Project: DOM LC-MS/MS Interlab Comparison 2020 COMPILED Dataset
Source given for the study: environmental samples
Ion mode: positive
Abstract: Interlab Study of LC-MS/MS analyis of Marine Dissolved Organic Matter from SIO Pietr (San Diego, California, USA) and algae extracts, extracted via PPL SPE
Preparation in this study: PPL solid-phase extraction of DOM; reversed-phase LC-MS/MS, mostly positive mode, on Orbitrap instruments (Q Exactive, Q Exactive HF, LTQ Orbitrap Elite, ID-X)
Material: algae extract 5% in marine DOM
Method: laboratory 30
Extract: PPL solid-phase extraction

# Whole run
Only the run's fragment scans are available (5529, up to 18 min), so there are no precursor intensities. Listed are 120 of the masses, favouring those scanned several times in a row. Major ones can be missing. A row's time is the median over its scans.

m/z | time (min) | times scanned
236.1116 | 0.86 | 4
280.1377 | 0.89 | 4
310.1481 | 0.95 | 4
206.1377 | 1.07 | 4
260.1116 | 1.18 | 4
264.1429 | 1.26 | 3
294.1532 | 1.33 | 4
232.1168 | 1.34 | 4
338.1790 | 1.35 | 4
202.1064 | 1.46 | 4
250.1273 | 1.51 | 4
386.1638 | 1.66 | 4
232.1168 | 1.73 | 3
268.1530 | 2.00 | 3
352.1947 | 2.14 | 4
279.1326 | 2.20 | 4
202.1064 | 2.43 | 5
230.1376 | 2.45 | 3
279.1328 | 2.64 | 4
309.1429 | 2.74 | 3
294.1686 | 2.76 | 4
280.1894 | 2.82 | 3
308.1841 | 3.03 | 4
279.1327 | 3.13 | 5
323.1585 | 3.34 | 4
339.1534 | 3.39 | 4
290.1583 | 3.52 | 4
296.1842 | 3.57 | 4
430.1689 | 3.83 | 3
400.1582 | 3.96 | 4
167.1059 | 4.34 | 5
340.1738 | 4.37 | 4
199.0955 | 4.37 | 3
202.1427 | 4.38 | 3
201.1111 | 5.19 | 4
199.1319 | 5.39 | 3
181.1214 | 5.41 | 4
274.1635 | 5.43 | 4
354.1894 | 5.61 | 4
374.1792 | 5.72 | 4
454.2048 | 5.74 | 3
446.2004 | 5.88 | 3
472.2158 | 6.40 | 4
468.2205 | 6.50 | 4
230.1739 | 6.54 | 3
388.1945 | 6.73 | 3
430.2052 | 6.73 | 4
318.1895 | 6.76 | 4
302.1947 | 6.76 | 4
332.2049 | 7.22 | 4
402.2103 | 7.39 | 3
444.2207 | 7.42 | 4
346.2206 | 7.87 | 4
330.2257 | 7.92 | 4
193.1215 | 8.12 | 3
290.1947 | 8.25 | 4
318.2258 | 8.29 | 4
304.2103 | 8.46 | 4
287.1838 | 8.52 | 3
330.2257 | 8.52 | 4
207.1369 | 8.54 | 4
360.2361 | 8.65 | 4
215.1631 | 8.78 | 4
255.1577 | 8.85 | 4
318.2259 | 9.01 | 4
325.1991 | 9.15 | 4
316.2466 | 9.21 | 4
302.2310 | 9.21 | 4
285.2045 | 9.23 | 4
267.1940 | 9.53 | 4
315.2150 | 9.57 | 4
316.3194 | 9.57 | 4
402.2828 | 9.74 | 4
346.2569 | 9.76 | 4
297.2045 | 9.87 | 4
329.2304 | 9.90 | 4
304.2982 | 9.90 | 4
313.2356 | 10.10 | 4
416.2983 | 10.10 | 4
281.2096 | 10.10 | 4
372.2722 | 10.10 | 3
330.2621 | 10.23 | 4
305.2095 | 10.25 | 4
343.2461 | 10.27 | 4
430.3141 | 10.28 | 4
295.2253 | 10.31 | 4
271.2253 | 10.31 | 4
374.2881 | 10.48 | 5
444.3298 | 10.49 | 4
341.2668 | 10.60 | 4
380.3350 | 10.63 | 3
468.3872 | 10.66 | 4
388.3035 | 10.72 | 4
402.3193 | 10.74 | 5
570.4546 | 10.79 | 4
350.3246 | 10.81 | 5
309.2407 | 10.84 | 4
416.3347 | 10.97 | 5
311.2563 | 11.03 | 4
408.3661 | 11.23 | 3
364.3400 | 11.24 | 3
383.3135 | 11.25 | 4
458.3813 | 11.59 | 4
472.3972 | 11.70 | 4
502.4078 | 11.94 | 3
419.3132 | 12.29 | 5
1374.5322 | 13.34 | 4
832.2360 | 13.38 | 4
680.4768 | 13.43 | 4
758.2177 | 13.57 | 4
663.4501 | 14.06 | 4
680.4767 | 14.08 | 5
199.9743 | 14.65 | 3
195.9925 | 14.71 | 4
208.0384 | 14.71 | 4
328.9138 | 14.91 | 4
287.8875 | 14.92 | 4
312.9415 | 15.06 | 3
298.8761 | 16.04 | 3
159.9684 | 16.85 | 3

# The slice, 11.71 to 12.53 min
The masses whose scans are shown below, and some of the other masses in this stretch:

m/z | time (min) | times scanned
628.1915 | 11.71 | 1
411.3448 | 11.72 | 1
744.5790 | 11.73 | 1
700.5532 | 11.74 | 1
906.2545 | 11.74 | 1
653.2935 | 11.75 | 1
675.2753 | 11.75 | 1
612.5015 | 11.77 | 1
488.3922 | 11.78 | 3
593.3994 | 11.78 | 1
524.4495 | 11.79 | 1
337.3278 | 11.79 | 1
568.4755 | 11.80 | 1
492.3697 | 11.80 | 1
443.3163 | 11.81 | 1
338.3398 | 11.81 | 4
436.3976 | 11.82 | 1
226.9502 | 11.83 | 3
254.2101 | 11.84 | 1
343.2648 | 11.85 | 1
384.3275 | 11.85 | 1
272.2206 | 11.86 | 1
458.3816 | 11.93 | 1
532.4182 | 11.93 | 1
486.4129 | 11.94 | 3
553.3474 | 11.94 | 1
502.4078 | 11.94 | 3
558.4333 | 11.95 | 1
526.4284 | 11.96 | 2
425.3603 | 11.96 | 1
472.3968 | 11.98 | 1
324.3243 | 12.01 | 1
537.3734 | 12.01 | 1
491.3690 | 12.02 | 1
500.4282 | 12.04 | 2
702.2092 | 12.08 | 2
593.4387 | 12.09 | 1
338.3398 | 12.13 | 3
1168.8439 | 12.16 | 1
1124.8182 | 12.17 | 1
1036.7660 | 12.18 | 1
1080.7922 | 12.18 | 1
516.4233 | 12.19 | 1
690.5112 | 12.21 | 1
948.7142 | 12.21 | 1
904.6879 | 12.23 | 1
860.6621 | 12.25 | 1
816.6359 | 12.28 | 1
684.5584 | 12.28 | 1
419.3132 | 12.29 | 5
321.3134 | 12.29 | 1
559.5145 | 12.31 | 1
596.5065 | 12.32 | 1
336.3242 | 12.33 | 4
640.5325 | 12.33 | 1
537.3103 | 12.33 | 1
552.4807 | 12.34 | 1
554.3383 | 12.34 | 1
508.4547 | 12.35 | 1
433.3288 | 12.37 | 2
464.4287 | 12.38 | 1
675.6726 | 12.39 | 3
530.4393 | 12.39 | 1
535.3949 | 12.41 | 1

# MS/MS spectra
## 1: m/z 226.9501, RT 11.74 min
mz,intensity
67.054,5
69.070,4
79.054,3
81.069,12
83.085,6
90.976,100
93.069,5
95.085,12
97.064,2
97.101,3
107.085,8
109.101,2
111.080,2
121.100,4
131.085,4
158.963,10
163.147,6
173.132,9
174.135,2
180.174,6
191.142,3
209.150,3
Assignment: Reads as salt cluster ion.

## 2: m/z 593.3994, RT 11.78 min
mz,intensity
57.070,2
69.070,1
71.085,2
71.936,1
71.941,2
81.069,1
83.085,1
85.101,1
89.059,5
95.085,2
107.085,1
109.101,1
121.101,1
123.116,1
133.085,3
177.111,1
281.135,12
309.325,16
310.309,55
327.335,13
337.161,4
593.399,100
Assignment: Tentative composition C32H58NaO8+. Another ion of the same compound would help confirm this.

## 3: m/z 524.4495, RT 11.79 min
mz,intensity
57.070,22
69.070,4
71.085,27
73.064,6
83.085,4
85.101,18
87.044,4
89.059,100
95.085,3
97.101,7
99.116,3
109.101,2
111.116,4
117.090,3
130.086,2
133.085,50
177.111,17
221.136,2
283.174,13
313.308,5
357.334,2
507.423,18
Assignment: Tentatively CCCCCCCCCCCCCCCCOCCOCCOCCOCCOCCOCCO or a related isomer (C28H58O7, [M+NH4]+). Class: Organooxygen compounds.
Structure candidates for C28H58O7 [M+NH4]+, most likely first: 0.38 CCCCCCCCCCCCCCCCOCCOCCOCCOCCOCCOCCO | 0.62 something else
Assigned peaks: 57.070 C4H9+ | 71.085 C5H11+ | 73.064 C4H9O+ | 83.085 C6H11+ | 85.101 C6H13+ | 97.101 C7H13+ | 111.116 C8H15+ | 283.174 C12H27O7+ | 507.423 C28H59O7+ loss of NH3

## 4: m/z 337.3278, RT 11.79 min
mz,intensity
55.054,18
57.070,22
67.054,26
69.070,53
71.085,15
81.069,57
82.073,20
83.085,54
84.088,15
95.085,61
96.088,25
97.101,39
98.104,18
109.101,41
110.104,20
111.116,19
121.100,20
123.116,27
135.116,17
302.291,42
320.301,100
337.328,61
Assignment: Tentative composition C22H42NO+. The selected precursor is its M+1 isotope peak.

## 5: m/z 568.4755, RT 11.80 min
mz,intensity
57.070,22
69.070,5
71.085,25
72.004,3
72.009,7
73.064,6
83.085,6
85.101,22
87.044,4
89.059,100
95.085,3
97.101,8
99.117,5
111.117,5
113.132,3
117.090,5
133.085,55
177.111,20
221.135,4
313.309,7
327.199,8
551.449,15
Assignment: Tentatively CCCCCCCCCCCCCCCCOCCOCCOCCOCCOCCOCCOCCO or a related isomer (C30H62O8, [M+NH4]+).
Assigned peaks: 57.070 C4H9+ | 69.070 C5H9+ | 71.085 C5H11+ | 73.064 C4H9O+ | 83.085 C6H11+ | 85.101 C6H13+ | 87.044 C4H7O2+ | 97.101 C7H13+ | 99.117 C7H15+ | 111.117 C8H15+ | 117.090 C6H13O2+ | 327.199 C14H31O8+ | 551.449 C30H63O8+ loss of NH3

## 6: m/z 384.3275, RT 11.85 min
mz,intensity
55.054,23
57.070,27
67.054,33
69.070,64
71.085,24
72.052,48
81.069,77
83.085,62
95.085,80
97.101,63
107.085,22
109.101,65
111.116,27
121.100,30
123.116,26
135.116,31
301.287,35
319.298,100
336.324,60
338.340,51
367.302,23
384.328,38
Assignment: C23H46NOS+; most likely C23H45NOS as [M+H]+. No structure assigned.
Assigned peaks: 55.054 C4H7+ | 57.070 C4H9+ | 67.054 C5H7+ | 69.070 C5H9+ | 71.085 C5H11+ | 81.069 C6H9+ | 83.085 C6H11+ | 95.085 C7H11+ | 97.101 C7H13+ | 107.085 C8H11+ | 109.101 C8H13+ | 111.116 C8H15+ | 121.100 C9H13+ | 123.116 C9H15+ | 135.116 C10H15+ | 301.287 C22H37+ | 319.298 C22H39O+ | 336.324 C22H42NO+ loss of CH4S | 338.340 C22H44NO+ loss of CH2S | 367.302 C23H43OS+ loss of NH3 | 384.328 C23H46NOS+ (precursor)

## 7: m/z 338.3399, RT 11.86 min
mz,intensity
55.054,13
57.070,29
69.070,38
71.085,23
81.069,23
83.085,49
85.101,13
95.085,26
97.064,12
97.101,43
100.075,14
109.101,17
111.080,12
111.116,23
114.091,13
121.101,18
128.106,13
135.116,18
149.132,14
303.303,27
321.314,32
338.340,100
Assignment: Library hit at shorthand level: FA 22:1 amide | C22H43NO | [M+H]+. Compound class: fatty acid amide.
Assigned peaks: 55.054 C4H7+ | 57.070 C4H9+ | 69.070 C5H9+ | 71.085 C5H11+ | 81.069 C6H9+ | 83.085 C6H11+ | 85.101 C6H13+ | 95.085 C7H11+ | 97.064 C6H9O+ | 97.101 C7H13+ | 100.075 C5H10NO+ | 109.101 C8H13+ | 111.080 C7H11O+ | 111.116 C8H15+ | 114.091 C6H12NO+ | 121.101 C9H13+ | 128.106 C7H14NO+ | 135.116 C10H15+ | 149.132 C11H17+ | 303.303 C22H39+ loss of H2O + NH3 | 321.314 C22H41O+ loss of NH3 | 338.340 C22H44NO+ (precursor)

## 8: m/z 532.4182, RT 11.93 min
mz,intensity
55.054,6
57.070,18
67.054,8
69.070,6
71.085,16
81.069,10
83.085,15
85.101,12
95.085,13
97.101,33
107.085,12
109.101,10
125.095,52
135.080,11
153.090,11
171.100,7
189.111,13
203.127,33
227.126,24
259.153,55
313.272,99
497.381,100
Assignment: C29H58NO7+; most likely C29H54O7 as [M+NH4]+. No structure assigned. Class: Glycerolipids.
Structure candidates for C29H54O7 [M+NH4]+, most likely first: 0.05 CCCCCCCCCCCCCCCC(=O)OCC(CO)OC(=O)CCCCCCCC(=O)OC (in silico) | 0.05 CCCCCCCCCCCCCCCC(=O)OC(CO)COC(=O)CCCCCCCC(=O)OC (in silico) | 0.90 something else
Assigned peaks: 55.054 C4H7+ | 57.070 C4H9+ | 67.054 C5H7+ | 69.070 C5H9+ | 71.085 C5H11+ | 81.069 C6H9+ | 83.085 C6H11+ | 85.101 C6H13+ | 95.085 C7H11+ | 97.101 C7H13+ | 107.085 C8H11+ | 109.101 C8H13+ | 125.095 C8H13O+ | 135.080 C9H11O+ | 153.090 C9H13O2+ | 171.100 C9H15O3+ | 189.111 C9H17O4+ | 203.127 C10H19O4+ | 227.126 C12H19O4+ | 259.153 C13H23O5+ | 313.272 C19H37O3+ | 497.381 C29H53O6+ loss of H2O + NH3

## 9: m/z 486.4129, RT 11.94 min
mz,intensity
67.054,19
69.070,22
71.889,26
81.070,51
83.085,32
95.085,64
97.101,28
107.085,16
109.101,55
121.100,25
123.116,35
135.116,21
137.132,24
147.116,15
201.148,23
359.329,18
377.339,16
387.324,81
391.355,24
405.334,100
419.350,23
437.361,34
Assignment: Ion formula C28H56NO5+; adduct and structure open.
Assigned peaks: 67.054 C5H7+ | 69.070 C5H9+ | 81.070 C6H9+ | 83.085 C6H11+ | 95.085 C7H11+ | 97.101 C7H13+ | 107.085 C8H11+ | 109.101 C8H13+ | 121.100 C9H13+ | 123.116 C9H15+ | 135.116 C10H15+ | 137.132 C10H17+ | 147.116 C11H15+ | 201.148 C11H21O3+ | 359.329 C25H43O+ | 377.339 C25H45O2+ | 387.324 C26H43O2+ | 391.355 C26H47O2+ | 405.334 C26H45O3+ | 419.350 C27H47O3+ | 437.361 C27H49O4+

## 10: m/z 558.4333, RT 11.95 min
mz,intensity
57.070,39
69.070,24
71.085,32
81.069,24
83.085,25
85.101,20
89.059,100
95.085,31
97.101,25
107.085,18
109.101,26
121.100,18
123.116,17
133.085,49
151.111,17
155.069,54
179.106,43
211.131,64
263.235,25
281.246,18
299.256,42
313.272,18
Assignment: Ion formula C31H60NO7+; adduct and structure open. Another ion of the same compound would help confirm this.
Assigned peaks: 57.070 C4H9+ | 69.070 C5H9+ | 71.085 C5H11+ | 81.069 C6H9+ | 83.085 C6H11+ | 85.101 C6H13+ | 95.085 C7H11+ | 97.101 C7H13+ | 107.085 C8H11+ | 109.101 C8H13+ | 121.100 C9H13+ | 123.116 C9H15+ | 151.111 C10H15O+ | 155.069 C8H11O3+ | 179.106 C11H15O2+ | 211.131 C12H19O3+ | 263.235 C18H31O+ | 281.246 C18H33O2+ | 299.256 C18H35O3+ | 313.272 C19H37O3+

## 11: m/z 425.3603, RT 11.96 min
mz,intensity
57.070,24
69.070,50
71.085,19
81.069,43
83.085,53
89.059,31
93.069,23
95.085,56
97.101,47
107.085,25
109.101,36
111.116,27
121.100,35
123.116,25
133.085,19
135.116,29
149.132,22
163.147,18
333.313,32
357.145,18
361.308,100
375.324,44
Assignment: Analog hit: MG 18:1 | [M+H]+ | delta +68.0626 | +C5H8. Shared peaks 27, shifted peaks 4. Ion C26H49O4+, neutral C26H48O4. Treat the relationship as a lead only.
Assigned peaks: 57.070 C4H9+ | 69.070 C5H9+ | 71.085 C5H11+ | 81.069 C6H9+ | 83.085 C6H11+ | 93.069 C7H9+ | 95.085 C7H11+ | 97.101 C7H13+ | 107.085 C8H11+ | 109.101 C8H13+ | 111.116 C8H15+ | 121.100 C9H13+ | 123.116 C9H15+ | 135.116 C10H15+ | 149.132 C11H17+ | 163.147 C12H19+ | 333.313 C23H41O+ loss of C3H8O3

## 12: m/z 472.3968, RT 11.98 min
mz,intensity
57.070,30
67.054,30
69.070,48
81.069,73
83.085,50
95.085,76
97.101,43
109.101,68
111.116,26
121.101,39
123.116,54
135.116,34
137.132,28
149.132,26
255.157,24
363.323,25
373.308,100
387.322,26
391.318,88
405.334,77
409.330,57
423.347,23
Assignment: C27H54NO5+; most likely C27H50O5 as [M+NH4]+. No structure assigned.
Assigned peaks: 57.070 C4H9+ | 67.054 C5H7+ | 69.070 C5H9+ | 81.069 C6H9+ | 83.085 C6H11+ | 95.085 C7H11+ | 97.101 C7H13+ | 109.101 C8H13+ | 111.116 C8H15+ | 121.101 C9H13+ | 123.116 C9H15+ | 135.116 C10H15+ | 137.132 C10H17+ | 149.132 C11H17+ | 255.157 C14H23O4+ | 363.323 C24H43O2+ | 373.308 C25H41O2+ | 391.318 C25H43O3+ | 405.334 C26H45O3+ | 409.330 C25H45O4+

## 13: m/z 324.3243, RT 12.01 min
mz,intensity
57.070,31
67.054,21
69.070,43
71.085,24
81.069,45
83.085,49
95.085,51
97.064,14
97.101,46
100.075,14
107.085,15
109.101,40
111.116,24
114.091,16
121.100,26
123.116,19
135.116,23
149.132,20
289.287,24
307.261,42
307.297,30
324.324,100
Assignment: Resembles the [M+H]+ spectrum of FA 18:1 amide (m/z 282.2791); the precursor differs by +C3H6. 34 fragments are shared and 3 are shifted. That gives C21H41NO ([M+H]+). Probably C3H6 more (longer chain); the site is not known.
Assigned peaks: 57.070 C4H9+ | 67.054 C5H7+ | 69.070 C5H9+ | 71.085 C5H11+ | 81.069 C6H9+ | 83.085 C6H11+ | 95.085 C7H11+ | 97.064 C6H9O+ | 97.101 C7H13+ | 100.075 C5H10NO+ | 107.085 C8H11+ | 109.101 C8H13+ | 111.116 C8H15+ | 114.091 C6H12NO+ | 121.100 C9H13+ | 123.116 C9H15+ | 135.116 C10H15+ | 149.132 C11H17+ | 289.287 C21H37+ loss of H2O + NH3 | 307.297 C21H39O+ loss of NH3 | 324.324 C21H42NO+ (precursor)

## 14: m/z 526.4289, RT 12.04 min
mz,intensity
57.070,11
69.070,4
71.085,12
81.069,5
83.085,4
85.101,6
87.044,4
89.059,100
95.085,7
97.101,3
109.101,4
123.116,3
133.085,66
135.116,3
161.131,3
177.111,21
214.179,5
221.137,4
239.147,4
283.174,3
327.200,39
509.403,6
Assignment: C27H60NO8+; most likely C27H56O8 as [M+NH4]+. No structure assigned.
Structure candidates for C27H56O8 [M+NH4]+, most likely first: 0.19 CCCCCCCCCCCCCOCCOCCOCCOCCOCCOCCOCCO | 0.10 CCCCCCCCCCCC(C)OCCOCCOCCOCCOCCOCCOCCO (in silico) | 0.71 something else
Assigned peaks: 57.070 C4H9+ | 71.085 C5H11+ | 81.069 C6H9+ | 85.101 C6H13+ | 87.044 C4H7O2+ | 95.085 C7H11+ | 109.101 C8H13+ | 214.179 C12H24NO2+ | 239.147 C10H23O6+ | 327.200 C14H31O8+ loss of C13H29N | 509.403 C27H57O8+ loss of NH3

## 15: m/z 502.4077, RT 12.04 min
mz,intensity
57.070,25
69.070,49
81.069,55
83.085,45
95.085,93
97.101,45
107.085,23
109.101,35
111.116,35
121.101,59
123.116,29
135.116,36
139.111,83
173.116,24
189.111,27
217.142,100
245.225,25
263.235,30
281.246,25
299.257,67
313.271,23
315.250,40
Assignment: C28H56NO6+; most likely C28H52O6 as [M+NH4]+. No structure assigned.
Assigned peaks: 57.070 C4H9+ | 69.070 C5H9+ | 81.069 C6H9+ | 83.085 C6H11+ | 95.085 C7H11+ | 97.101 C7H13+ | 107.085 C8H11+ | 109.101 C8H13+ | 111.116 C8H15+ | 121.101 C9H13+ | 123.116 C9H15+ | 135.116 C10H15+ | 139.111 C9H15O+ | 173.116 C9H17O3+ | 189.111 C9H17O4+ | 217.142 C11H21O4+ | 245.225 C18H29+ | 263.235 C18H31O+ | 281.246 C18H33O2+ | 299.257 C18H35O3+ | 313.271 C19H37O3+ loss of C9H19NO3

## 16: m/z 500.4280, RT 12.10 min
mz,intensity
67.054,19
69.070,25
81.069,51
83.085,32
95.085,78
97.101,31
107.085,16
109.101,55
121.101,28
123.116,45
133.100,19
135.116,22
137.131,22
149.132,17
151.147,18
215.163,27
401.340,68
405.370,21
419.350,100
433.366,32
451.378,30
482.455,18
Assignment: C29H58NO5+; most likely C29H54O5 as [M+NH4]+. No structure assigned.
Assigned peaks: 67.054 C5H7+ | 69.070 C5H9+ | 81.069 C6H9+ | 83.085 C6H11+ | 95.085 C7H11+ | 97.101 C7H13+ | 107.085 C8H11+ | 109.101 C8H13+ | 121.101 C9H13+ | 123.116 C9H15+ | 133.100 C10H13+ | 135.116 C10H15+ | 137.131 C10H17+ | 149.132 C11H17+ | 151.147 C11H19+ | 215.163 C12H23O3+ | 401.340 C27H45O2+ | 405.370 C27H49O2+ | 419.350 C27H47O3+ | 433.366 C28H49O3+

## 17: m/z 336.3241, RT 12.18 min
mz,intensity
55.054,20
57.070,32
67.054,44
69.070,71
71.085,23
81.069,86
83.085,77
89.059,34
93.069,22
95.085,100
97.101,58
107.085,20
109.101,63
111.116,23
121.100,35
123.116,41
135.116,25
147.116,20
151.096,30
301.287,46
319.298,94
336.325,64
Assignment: C22H42NO+; most likely C22H41NO as [M+H]+. No structure assigned.
Assigned peaks: 55.054 C4H7+ | 57.070 C4H9+ | 67.054 C5H7+ | 69.070 C5H9+ | 71.085 C5H11+ | 81.069 C6H9+ | 83.085 C6H11+ | 93.069 C7H9+ | 95.085 C7H11+ | 97.101 C7H13+ | 107.085 C8H11+ | 109.101 C8H13+ | 111.116 C8H15+ | 121.100 C9H13+ | 123.116 C9H15+ | 135.116 C10H15+ | 147.116 C11H15+ | 301.287 C22H37+ loss of H2O + NH3 | 319.298 C22H39O+ loss of NH3 | 336.325 C22H42NO+ (precursor)

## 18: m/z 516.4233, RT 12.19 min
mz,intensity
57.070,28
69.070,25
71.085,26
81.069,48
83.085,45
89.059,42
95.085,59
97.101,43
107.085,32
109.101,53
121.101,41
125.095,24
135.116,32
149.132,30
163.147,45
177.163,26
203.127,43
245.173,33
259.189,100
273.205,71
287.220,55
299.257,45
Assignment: C29H58NO6+; most likely C29H54O6 as [M+NH4]+. No structure assigned.
Assigned peaks: 57.070 C4H9+ | 69.070 C5H9+ | 71.085 C5H11+ | 81.069 C6H9+ | 83.085 C6H11+ | 95.085 C7H11+ | 97.101 C7H13+ | 107.085 C8H11+ | 109.101 C8H13+ | 121.101 C9H13+ | 125.095 C8H13O+ | 135.116 C10H15+ | 149.132 C11H17+ | 163.147 C12H19+ | 177.163 C13H21+ | 203.127 C10H19O4+ | 245.173 C13H25O4+ | 259.189 C14H27O4+ | 273.205 C15H29O4+ | 287.220 C16H31O4+ | 299.257 C18H35O3+

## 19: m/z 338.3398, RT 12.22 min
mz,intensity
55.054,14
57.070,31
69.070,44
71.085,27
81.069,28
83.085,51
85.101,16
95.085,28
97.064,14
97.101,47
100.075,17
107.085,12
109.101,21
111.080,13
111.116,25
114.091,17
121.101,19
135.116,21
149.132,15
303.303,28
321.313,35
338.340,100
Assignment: Ion formula C22H44NO+; adduct and structure open. May be an in-source fragment.
Assigned peaks: 55.054 C4H7+ | 57.070 C4H9+ | 69.070 C5H9+ | 71.085 C5H11+ | 81.069 C6H9+ | 83.085 C6H11+ | 85.101 C6H13+ | 95.085 C7H11+ | 97.064 C6H9O+ | 97.101 C7H13+ | 100.075 C5H10NO+ | 107.085 C8H11+ | 109.101 C8H13+ | 111.080 C7H11O+ | 111.116 C8H15+ | 114.091 C6H12NO+ | 121.101 C9H13+ | 135.116 C10H15+ | 149.132 C11H17+ | 303.303 C22H39+ loss of H2O + NH3 | 321.313 C22H41O+ loss of NH3 | 338.340 C22H44NO+ (precursor)

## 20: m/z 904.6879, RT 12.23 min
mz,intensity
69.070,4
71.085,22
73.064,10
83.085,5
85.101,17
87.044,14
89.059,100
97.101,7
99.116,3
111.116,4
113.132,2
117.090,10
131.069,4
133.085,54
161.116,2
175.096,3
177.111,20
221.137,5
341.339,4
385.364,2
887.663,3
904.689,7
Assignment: C46H98NO15+; most likely C46H94O15 as [M+NH4]+. No structure assigned. Class: Organooxygen compounds.
Structure candidates for C46H94O15 [M+NH4]+, most likely first: 0.49 CCCCCCCCCCCCCCCCCCOCCOCCOCCOCCOCCOCCOCCOCCOCCOCCOCCOCCOCCOCCO | 0.51 something else
Assigned peaks: 71.085 C5H11+ | 73.064 C4H9O+ | 83.085 C6H11+ | 85.101 C6H13+ | 87.044 C4H7O2+ | 89.059 C4H9O2+ | 97.101 C7H13+ | 111.116 C8H15+ | 117.090 C6H13O2+ | 131.069 C6H11O3+ | 133.085 C6H13O3+ | 177.111 C8H17O4+ | 221.137 C10H21O5+ | 341.339 C22H45O2+ | 904.689 C46H98NO15+ (precursor)

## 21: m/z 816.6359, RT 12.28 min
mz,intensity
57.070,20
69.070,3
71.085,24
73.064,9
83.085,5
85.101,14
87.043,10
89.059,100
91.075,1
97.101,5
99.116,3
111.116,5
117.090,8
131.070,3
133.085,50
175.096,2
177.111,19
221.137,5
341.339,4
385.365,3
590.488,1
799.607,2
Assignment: C42H90NO13+; most likely C42H86O13 as [M+NH4]+. No structure assigned. Class: Organooxygen compounds.
Structure candidates for C42H86O13 [M+NH4]+, most likely first: 0.49 CCCCCCCCCCCCCCCCCCOCCOCCOCCOCCOCCOCCOCCOCCOCCOCCOCCOCCO | 0.51 something else
Assigned peaks: 57.070 C4H9+ | 71.085 C5H11+ | 73.064 C4H9O+ | 83.085 C6H11+ | 85.101 C6H13+ | 87.043 C4H7O2+ | 89.059 C4H9O2+ | 97.101 C7H13+ | 111.116 C8H15+ | 117.090 C6H13O2+ | 133.085 C6H13O3+ | 177.111 C8H17O4+ | 221.137 C10H21O5+ | 341.339 C22H45O2+

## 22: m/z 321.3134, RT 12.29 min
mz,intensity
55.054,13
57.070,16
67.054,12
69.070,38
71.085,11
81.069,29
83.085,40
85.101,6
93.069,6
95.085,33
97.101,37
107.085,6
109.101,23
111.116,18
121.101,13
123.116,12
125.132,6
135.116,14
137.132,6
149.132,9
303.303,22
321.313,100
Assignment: Ion formula C22H41O+; adduct and structure open. Class: Fatty Acyls. May be an in-source fragment.
Assigned peaks: 55.054 C4H7+ | 57.070 C4H9+ | 67.054 C5H7+ | 69.070 C5H9+ | 71.085 C5H11+ | 81.069 C6H9+ | 83.085 C6H11+ | 85.101 C6H13+ | 93.069 C7H9+ | 95.085 C7H11+ | 97.101 C7H13+ | 107.085 C8H11+ | 109.101 C8H13+ | 111.116 C8H15+ | 121.101 C9H13+ | 123.116 C9H15+ loss of C13H26O | 125.132 C9H17+ loss of C13H24O | 135.116 C10H15+ loss of C12H26O | 137.132 C10H17+ loss of C12H24O | 149.132 C11H17+ loss of C11H24O | 303.303 C22H39+ loss of H2O | 321.313 C22H41O+ (precursor)

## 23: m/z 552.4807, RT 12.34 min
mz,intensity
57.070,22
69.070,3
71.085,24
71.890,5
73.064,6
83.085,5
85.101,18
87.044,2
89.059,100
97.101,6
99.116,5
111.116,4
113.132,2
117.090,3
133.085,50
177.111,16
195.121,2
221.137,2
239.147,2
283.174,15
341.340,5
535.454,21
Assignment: C30H66NO7+; most likely C30H62O7 as [M+NH4]+. No structure assigned. Class: Organooxygen compounds.
Structure candidates for C30H62O7 [M+NH4]+, most likely first: 0.52 CCCCCCCCCCCCCCCCCCOCCOCCOCCOCCOCCOCCO | 0.48 something else
Assigned peaks: 57.070 C4H9+ | 71.085 C5H11+ | 73.064 C4H9O+ | 83.085 C6H11+ | 85.101 C6H13+ | 97.101 C7H13+ | 99.116 C7H15+ | 111.116 C8H15+ | 283.174 C12H27O7+ | 535.454 C30H63O7+ loss of NH3

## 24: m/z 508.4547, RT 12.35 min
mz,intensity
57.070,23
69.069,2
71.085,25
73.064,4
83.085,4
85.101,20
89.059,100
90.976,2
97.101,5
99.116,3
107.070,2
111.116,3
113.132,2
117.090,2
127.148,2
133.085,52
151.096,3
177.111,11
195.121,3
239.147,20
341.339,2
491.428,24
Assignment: C28H62NO6+; most likely C28H58O6 as [M+NH4]+. No structure assigned. Class: Organooxygen compounds.
Assigned peaks: 57.070 C4H9+ | 71.085 C5H11+ | 73.064 C4H9O+ | 85.101 C6H13+ | 97.101 C7H13+ | 239.147 C10H23O6+ | 491.428 C28H59O6+ loss of NH3

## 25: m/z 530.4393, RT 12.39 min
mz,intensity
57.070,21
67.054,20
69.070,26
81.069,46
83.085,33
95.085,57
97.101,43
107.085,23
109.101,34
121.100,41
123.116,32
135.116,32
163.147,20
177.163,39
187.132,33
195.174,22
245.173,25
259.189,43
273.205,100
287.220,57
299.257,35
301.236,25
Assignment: C30H60NO6+; most likely C30H56O6 as [M+NH4]+. No structure assigned.
Assigned peaks: 57.070 C4H9+ | 67.054 C5H7+ | 69.070 C5H9+ | 81.069 C6H9+ | 83.085 C6H11+ | 95.085 C7H11+ | 97.101 C7H13+ | 107.085 C8H11+ | 109.101 C8H13+ | 121.100 C9H13+ | 123.116 C9H15+ | 135.116 C10H15+ | 163.147 C12H19+ | 177.163 C13H21+ | 187.132 C10H19O3+ | 195.174 C13H23O+ | 245.173 C13H25O4+ | 259.189 C14H27O4+ | 273.205 C15H29O4+ | 287.220 C16H31O4+ | 299.257 C18H35O3+ | 301.236 C17H33O4+

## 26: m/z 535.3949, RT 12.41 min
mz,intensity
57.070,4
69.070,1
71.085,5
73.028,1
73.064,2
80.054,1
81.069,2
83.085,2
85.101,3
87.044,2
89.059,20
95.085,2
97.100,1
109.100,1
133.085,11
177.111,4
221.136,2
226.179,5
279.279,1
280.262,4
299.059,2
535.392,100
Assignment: Elutes with scan 25, and the two masses fit one molecule, C30H56O6, as [M+NH4]+ there and [M+Na]+ here. So this ion is probably C30H56NaO6+.
Assigned peaks: 57.070 C4H9+ | 69.070 C5H9+ | 71.085 C5H11+ | 73.028 C3H5O2+ | 73.064 C4H9O+ | 81.069 C6H9+ | 83.085 C6H11+ | 85.101 C6H13+ | 87.044 C4H7O2+ | 95.085 C7H11+ | 97.100 C7H13+ | 109.100 C8H13+ | 535.392 C30H56NaO6+ (precursor)

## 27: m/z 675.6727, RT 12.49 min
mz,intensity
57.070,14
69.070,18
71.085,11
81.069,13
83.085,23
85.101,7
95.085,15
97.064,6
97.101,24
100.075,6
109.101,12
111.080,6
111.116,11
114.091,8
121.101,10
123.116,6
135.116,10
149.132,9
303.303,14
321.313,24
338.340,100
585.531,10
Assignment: Ion formula C44H87N2O2+; adduct and structure open. Class: Fatty Acyls.
Assigned peaks: 57.070 C4H9+ | 69.070 C5H9+ | 71.085 C5H11+ | 81.069 C6H9+ | 83.085 C6H11+ | 85.101 C6H13+ | 95.085 C7H11+ | 97.064 C6H9O+ | 97.101 C7H13+ | 100.075 C5H10NO+ | 109.101 C8H13+ | 111.080 C7H11O+ | 111.116 C8H15+ | 114.091 C6H12NO+ | 121.101 C9H13+ | 123.116 C9H15+ | 135.116 C10H15+ | 149.132 C11H17+ | 303.303 C22H39+ | 321.313 C22H41O+ | 338.340 C22H44NO+

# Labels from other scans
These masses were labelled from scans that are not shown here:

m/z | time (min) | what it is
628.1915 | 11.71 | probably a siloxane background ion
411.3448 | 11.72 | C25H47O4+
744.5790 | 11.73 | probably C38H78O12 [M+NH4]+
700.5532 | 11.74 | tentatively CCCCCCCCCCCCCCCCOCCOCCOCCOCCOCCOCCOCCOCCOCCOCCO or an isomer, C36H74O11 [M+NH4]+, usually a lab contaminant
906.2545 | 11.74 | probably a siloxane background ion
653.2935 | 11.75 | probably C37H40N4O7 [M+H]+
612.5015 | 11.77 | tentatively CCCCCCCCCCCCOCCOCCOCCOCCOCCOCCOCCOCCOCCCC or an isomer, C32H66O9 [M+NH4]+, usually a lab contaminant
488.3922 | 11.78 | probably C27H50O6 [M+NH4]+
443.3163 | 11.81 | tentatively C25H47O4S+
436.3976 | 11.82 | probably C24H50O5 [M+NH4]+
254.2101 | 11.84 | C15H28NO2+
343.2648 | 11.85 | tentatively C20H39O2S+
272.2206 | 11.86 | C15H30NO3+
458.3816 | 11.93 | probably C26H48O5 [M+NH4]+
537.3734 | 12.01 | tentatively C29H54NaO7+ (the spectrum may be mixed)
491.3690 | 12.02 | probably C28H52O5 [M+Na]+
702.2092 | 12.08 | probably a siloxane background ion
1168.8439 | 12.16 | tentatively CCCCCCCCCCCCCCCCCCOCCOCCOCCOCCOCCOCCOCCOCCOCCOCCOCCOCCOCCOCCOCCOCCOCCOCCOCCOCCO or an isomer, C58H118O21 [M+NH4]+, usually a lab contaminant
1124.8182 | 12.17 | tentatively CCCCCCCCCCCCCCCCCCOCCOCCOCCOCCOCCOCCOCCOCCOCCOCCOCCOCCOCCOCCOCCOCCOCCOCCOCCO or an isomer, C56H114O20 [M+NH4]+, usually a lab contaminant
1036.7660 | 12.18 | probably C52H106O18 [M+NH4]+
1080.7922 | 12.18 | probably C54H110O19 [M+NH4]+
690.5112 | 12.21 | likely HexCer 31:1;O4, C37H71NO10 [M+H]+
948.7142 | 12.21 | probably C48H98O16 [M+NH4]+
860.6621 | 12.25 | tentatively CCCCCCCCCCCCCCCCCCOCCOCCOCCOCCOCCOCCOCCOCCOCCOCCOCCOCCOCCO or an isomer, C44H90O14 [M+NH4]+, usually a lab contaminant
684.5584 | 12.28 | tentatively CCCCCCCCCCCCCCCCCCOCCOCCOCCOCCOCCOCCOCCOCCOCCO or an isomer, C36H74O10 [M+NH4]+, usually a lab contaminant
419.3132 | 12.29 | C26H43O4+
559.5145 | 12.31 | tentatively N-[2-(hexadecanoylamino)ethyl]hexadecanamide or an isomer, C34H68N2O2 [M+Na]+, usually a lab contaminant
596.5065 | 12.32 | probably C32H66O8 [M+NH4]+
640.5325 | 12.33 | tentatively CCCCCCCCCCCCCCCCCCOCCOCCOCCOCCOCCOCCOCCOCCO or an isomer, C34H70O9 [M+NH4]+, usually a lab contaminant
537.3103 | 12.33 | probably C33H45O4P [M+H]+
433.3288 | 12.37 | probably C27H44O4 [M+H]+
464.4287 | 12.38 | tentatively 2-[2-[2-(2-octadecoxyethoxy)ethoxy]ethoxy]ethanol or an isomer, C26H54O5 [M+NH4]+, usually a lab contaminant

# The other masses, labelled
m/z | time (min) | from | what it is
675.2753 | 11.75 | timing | probably [M+Na]+ of the molecule that gives 653.2935 (C37H40N4O7)
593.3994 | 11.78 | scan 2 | tentatively C32H58NaO8+
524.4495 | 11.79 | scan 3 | tentatively CCCCCCCCCCCCCCCCOCCOCCOCCOCCOCCOCCO or an isomer, C28H58O7 [M+NH4]+, usually a lab contaminant
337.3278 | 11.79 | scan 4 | perhaps an isotope peak of C22H42NO+
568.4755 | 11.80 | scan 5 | tentatively CCCCCCCCCCCCCCCCOCCOCCOCCOCCOCCOCCOCCO or an isomer, C30H62O8 [M+NH4]+, usually a lab contaminant
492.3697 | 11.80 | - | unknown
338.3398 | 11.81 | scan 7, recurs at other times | putatively FA 22:1 amide, C22H43NO [M+H]+, usually a lab contaminant (perhaps background, or a peak's tail)
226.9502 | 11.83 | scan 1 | probably a salt cluster ion
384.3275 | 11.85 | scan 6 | probably C23H45NOS [M+H]+
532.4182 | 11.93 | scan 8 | probably C29H54O7 [M+NH4]+
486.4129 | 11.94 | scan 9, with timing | probably [M+NH4]+ of the molecule that gives 491.3690 (C28H52O5)
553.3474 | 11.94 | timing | probably [M+K]+ of the molecule that gives 532.4182 (C29H54O7)
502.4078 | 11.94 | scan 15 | probably C28H52O6 [M+NH4]+
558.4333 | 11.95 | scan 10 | probably C31H60NO7+
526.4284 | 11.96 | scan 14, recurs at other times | probably C27H56O8 [M+NH4]+ (perhaps background, or a peak's tail)
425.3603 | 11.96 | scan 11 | probably C26H48O4 [M+H]+
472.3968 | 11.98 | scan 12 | probably C27H50O5 [M+NH4]+
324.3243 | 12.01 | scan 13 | probably C21H41NO [M+H]+
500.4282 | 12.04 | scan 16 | probably C29H54O5 [M+NH4]+
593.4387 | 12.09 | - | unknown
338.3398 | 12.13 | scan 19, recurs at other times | C22H44NO+ (perhaps background, or a peak's tail)
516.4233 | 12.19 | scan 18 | probably C29H54O6 [M+NH4]+
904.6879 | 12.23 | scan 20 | probably C46H94O15 [M+NH4]+
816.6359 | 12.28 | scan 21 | probably C42H86O13 [M+NH4]+
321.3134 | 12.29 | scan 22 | C22H41O+
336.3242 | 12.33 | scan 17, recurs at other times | probably C22H41NO [M+H]+ (perhaps background, or a peak's tail)
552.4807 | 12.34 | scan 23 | probably C30H62O7 [M+NH4]+
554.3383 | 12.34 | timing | probably [M+NH4]+ of the molecule that gives 537.3103 (C33H45O4P)
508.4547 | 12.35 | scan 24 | probably C28H58O6 [M+NH4]+
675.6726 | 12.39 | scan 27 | C44H87N2O2+
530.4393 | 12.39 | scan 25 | probably C30H56O6 [M+NH4]+
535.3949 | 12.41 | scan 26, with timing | probably [M+Na]+ of the molecule that gives 530.4393 (C30H56O6)

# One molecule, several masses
- At 11.75 min, 2 masses probably come from one molecule, C37H40N4O7: 653.2935 [M+H]+ and 675.2753 [M+Na]+.
- At 11.93 min, 2 masses probably come from one molecule, C29H54O7: 532.4182 [M+NH4]+ and 553.3474 [M+K]+.
- At 12.02 min, 2 masses probably come from one molecule, C28H52O5: 491.3690 [M+Na]+ and 486.4129 [M+NH4]+.
- At 12.33 min, 2 masses probably come from one molecule, C33H45O4P: 537.3103 [M+H]+ and 554.3383 [M+NH4]+.
- At 12.39 min, 2 masses probably come from one molecule, C30H56O6: 530.4393 [M+NH4]+ and 535.3949 [M+Na]+.